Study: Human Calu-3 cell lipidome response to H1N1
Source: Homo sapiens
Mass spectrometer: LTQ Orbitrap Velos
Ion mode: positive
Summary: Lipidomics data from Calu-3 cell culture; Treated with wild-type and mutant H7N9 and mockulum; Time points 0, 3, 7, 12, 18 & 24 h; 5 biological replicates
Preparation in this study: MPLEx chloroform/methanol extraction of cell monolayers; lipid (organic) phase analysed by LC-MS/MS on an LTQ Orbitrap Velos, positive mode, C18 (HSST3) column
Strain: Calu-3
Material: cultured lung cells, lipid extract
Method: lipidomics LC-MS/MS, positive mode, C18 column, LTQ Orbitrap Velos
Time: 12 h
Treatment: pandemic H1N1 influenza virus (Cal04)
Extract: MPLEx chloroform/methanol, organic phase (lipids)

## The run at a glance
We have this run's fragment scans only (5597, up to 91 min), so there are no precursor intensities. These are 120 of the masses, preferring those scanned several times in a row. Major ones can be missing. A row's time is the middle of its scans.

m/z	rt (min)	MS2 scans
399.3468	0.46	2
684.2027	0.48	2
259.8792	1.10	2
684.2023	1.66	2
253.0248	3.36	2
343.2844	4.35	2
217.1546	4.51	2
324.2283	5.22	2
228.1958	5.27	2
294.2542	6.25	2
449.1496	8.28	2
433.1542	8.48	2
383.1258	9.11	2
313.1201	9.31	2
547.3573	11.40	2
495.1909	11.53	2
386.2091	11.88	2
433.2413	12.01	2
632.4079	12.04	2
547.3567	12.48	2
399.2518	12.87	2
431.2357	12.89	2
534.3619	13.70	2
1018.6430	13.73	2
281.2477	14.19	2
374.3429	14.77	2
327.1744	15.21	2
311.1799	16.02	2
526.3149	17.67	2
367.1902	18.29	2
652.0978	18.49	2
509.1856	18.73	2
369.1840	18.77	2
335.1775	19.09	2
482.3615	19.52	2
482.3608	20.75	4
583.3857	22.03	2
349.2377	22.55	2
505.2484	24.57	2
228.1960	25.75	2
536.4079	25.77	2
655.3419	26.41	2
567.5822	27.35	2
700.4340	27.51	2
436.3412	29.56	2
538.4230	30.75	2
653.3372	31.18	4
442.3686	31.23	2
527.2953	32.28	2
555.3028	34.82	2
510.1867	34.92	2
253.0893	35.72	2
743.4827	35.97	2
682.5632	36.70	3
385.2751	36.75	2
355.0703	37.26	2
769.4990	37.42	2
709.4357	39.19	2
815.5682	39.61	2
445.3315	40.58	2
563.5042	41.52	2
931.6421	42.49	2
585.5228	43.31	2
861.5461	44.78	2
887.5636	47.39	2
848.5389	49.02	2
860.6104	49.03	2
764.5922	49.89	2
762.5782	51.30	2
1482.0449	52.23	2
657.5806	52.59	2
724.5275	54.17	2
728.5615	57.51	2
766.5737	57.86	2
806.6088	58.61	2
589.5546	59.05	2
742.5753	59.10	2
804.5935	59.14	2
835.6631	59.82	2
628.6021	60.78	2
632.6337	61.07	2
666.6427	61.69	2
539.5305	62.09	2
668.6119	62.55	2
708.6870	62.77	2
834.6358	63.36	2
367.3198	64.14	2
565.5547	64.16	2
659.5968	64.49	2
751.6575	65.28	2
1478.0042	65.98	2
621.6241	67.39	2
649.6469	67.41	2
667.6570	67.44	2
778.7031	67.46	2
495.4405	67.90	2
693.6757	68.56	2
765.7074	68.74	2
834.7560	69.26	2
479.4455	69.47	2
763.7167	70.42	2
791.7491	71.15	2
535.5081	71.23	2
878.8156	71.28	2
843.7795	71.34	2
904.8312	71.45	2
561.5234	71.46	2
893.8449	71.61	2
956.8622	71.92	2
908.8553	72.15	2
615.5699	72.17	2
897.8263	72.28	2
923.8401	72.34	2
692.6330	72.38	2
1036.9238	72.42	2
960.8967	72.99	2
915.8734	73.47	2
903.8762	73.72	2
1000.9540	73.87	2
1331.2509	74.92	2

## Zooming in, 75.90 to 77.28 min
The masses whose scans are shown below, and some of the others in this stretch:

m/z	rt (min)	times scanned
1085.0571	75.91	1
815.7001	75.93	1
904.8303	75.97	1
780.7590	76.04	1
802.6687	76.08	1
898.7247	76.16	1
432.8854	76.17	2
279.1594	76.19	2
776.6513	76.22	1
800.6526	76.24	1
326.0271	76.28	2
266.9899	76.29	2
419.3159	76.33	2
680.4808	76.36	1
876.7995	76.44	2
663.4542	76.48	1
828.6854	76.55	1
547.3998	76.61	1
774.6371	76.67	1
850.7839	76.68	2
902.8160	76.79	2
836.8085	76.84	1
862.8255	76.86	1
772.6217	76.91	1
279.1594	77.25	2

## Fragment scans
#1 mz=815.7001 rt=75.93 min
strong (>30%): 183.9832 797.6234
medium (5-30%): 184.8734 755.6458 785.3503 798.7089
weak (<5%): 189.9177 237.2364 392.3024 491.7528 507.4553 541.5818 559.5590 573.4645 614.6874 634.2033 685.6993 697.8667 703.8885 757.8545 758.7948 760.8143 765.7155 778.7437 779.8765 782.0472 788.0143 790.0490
Best ion formula, uncertain: C47H96N2O6P+.

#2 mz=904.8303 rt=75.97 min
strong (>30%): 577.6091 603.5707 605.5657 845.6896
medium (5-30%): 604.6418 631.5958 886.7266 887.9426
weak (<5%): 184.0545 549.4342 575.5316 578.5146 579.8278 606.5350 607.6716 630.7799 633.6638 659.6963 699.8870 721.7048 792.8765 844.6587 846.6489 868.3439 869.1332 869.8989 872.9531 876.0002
Best ion formula, uncertain: C57H110NO6+.

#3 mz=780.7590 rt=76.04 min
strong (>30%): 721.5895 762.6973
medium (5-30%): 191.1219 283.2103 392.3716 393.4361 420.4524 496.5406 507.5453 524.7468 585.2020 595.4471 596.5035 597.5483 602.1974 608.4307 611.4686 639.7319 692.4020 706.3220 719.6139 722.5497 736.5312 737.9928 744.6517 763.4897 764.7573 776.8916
Best ion formula, uncertain: C53H98NO2+.

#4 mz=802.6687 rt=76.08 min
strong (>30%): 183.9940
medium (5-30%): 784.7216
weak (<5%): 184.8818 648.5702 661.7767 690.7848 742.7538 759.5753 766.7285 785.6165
Best ion formula, uncertain: C46H93NO7P+.

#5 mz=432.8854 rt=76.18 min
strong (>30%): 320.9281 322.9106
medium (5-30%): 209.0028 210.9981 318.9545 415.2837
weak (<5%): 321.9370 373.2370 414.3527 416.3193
Reads as inorganic or metal-containing ion. A better scan would help confirm this. Estimated probability 0.78.

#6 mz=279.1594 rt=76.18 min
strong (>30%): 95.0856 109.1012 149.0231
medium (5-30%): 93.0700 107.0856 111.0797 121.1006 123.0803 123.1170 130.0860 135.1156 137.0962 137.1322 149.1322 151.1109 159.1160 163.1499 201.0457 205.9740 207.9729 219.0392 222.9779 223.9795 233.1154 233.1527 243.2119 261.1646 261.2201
C16H23O4+; most likely C16H22O4 as [M+H]+. No structure assigned. Estimated probability 0.92. Likely class: Benzene and substituted derivatives.

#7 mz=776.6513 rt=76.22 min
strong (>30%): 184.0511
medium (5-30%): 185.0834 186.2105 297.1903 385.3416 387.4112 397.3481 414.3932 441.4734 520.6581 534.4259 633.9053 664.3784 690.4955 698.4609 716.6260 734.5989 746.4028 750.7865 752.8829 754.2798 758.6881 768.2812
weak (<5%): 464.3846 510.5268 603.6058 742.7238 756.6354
A weak lead: PC O-36:0, C44H90NO7P, [M+H]+. Estimated probability 0.58.

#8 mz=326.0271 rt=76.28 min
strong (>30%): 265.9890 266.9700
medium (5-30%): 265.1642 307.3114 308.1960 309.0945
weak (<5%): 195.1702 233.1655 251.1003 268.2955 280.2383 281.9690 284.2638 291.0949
Reads as inorganic or metal-containing ion. A better scan would help confirm this. Estimated probability 0.78.

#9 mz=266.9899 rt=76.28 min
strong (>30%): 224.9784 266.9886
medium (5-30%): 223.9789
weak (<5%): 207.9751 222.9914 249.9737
Reads as inorganic or metal-containing ion. Estimated probability 0.80.

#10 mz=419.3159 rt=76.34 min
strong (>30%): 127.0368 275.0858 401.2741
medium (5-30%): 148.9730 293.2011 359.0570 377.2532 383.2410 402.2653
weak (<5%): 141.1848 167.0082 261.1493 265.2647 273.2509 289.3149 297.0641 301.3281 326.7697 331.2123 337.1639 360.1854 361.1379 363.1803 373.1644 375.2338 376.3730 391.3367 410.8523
Best ion formula, uncertain: C26H43O4+. A better scan would help confirm this. Some main peaks are unassigned, so the spectrum may be mixed.

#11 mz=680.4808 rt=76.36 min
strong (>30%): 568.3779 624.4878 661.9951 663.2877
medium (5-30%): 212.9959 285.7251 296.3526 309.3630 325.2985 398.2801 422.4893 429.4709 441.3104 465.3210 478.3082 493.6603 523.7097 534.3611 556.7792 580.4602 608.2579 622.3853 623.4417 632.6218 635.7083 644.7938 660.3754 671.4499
Best ion formula, uncertain: C42H67NO4P+. Another ion of the same compound would help confirm this.

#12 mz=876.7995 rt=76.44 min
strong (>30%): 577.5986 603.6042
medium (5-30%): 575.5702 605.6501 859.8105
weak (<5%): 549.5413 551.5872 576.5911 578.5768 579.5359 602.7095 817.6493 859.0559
Composition C55H106NO6+; not identified further. A better scan would help confirm this.

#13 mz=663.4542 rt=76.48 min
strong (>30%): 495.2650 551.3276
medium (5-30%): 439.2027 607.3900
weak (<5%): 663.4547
Mass differences fit C4H8 to 607.3900. Likely Tris(2,4-di-tert-butylphenyl)phosphate, CC(C)(C)c1ccc(OP(=O)(Oc2ccc(C(C)(C)C)cc2C(C)(C)C)Oc2ccc(C(C)(C)C)cc2C(C)(C)C)c(C(C)(C)C)c1 (C42H63O4P, [M+H]+). Estimated probability 0.80. Likely class: Organic phosphoric acids and derivatives.
Structure candidates for C42H63O4P [M+H]+, most likely first:
- Tris(2,4-di-tert-butylphenyl)phosphate, CC(C)(C)c1ccc(OP(=O)(Oc2ccc(C(C)(C)C)cc2C(C)(C)C)Oc2ccc(C(C)(C)C)cc2C(C)(C)C)c(C(C)(C)C)c1, p=0.80
- tris(3,5-ditert-butylphenyl) phosphate, CC(C)(C)c1cc(OP(=O)(Oc2cc(C(C)(C)C)cc(C(C)(C)C)c2)Oc2cc(C(C)(C)C)cc(C(C)(C)C)c2)cc(C(C)(C)C)c1, p=0.04
- other, p=0.16

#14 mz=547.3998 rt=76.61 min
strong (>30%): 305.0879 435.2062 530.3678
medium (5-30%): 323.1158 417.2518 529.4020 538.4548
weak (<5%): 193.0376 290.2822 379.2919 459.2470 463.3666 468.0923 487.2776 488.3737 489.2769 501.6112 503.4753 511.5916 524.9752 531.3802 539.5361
Composition C33H55O6+; not identified further. A better scan would help confirm this. Some main peaks are unassigned, so the spectrum may be mixed.

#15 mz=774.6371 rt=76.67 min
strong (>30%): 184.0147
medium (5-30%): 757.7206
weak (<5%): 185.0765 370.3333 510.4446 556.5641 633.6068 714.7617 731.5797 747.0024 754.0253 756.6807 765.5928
A weak lead: PC O-36:1, C44H88NO7P, [M+H]+. Estimated probability 0.51.

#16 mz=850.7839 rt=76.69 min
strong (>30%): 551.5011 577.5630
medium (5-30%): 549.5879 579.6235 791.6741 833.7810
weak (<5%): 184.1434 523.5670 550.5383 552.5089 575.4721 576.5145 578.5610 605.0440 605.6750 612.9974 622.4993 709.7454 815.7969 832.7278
Best ion formula, uncertain: C53H104NO6+.

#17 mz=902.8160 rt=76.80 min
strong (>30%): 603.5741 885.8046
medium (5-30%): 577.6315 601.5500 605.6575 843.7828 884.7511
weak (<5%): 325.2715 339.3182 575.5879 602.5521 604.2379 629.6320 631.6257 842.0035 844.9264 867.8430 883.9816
C57H108NO6+; most likely C57H104O6 as [M+NH4]+. No structure assigned. Estimated probability 1.00.

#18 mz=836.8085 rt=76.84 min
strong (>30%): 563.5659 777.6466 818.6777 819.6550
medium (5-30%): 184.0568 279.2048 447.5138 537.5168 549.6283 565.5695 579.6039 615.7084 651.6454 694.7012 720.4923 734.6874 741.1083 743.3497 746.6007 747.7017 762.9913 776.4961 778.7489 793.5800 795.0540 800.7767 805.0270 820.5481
Best ion formula, uncertain: C53H106NO5+.

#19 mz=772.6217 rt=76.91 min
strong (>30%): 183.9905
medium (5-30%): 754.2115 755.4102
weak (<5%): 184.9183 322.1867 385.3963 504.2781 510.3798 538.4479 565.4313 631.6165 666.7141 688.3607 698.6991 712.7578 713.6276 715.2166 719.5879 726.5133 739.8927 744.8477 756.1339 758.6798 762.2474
Best ion formula, uncertain: C44H87NO7P+.

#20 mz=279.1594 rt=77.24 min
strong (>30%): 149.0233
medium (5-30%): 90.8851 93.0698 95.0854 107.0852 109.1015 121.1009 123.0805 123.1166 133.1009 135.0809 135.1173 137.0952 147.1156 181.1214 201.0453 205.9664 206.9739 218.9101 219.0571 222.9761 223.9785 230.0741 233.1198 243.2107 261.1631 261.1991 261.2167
C16H23O4+; most likely C16H22O4 as [M+H]+. No structure assigned. Estimated probability 0.94. Likely class: Benzene and substituted derivatives.

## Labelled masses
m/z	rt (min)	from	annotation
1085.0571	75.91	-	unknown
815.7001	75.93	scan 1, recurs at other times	tentatively C47H96N2O6P+ (perhaps background, or a peak's tail)
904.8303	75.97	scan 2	tentatively C57H110NO6+
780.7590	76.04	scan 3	tentatively C53H98NO2+
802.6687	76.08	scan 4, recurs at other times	tentatively C46H93NO7P+ (perhaps background, or a peak's tail)
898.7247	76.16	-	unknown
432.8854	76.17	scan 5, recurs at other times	probably an inorganic or metal-containing ion (perhaps background, or a peak's tail)
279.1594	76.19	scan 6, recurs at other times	probably C16H22O4 [M+H]+ (perhaps background, or a peak's tail)
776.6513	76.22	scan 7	tentatively PC O-36:0, C44H90NO7P [M+H]+
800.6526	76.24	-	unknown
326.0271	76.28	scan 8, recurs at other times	probably an inorganic or metal-containing ion (perhaps background, or a peak's tail)
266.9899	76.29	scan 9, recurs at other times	probably an inorganic or metal-containing ion (perhaps background, or a peak's tail)
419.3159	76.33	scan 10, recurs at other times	tentatively C26H43O4+ (the spectrum may be mixed) (perhaps background, or a peak's tail)
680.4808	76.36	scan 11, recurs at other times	tentatively C42H67NO4P+ (perhaps background, or a peak's tail)
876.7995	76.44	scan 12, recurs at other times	probably C55H106NO6+ (perhaps background, or a peak's tail)
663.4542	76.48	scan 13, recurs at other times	likely Tris(2,4-di-tert-butylphenyl)phosphate, C42H63O4P [M+H]+, usually a lab contaminant (perhaps background, or a peak's tail)
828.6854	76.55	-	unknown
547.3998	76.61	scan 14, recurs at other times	probably C33H55O6+ (the spectrum may be mixed) (perhaps background, or a peak's tail)
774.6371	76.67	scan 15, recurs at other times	tentatively PC O-36:1, C44H88NO7P [M+H]+ (perhaps background, or a peak's tail)
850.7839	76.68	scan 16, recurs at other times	tentatively C53H104NO6+ (perhaps background, or a peak's tail)
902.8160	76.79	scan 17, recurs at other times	probably C57H104O6 [M+NH4]+ (perhaps background, or a peak's tail)
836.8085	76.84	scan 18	tentatively C53H106NO5+
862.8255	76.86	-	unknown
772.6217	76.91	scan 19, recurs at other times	tentatively C44H87NO7P+ (perhaps background, or a peak's tail)
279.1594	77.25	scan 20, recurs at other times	probably C16H22O4 [M+H]+ (perhaps background, or a peak's tail)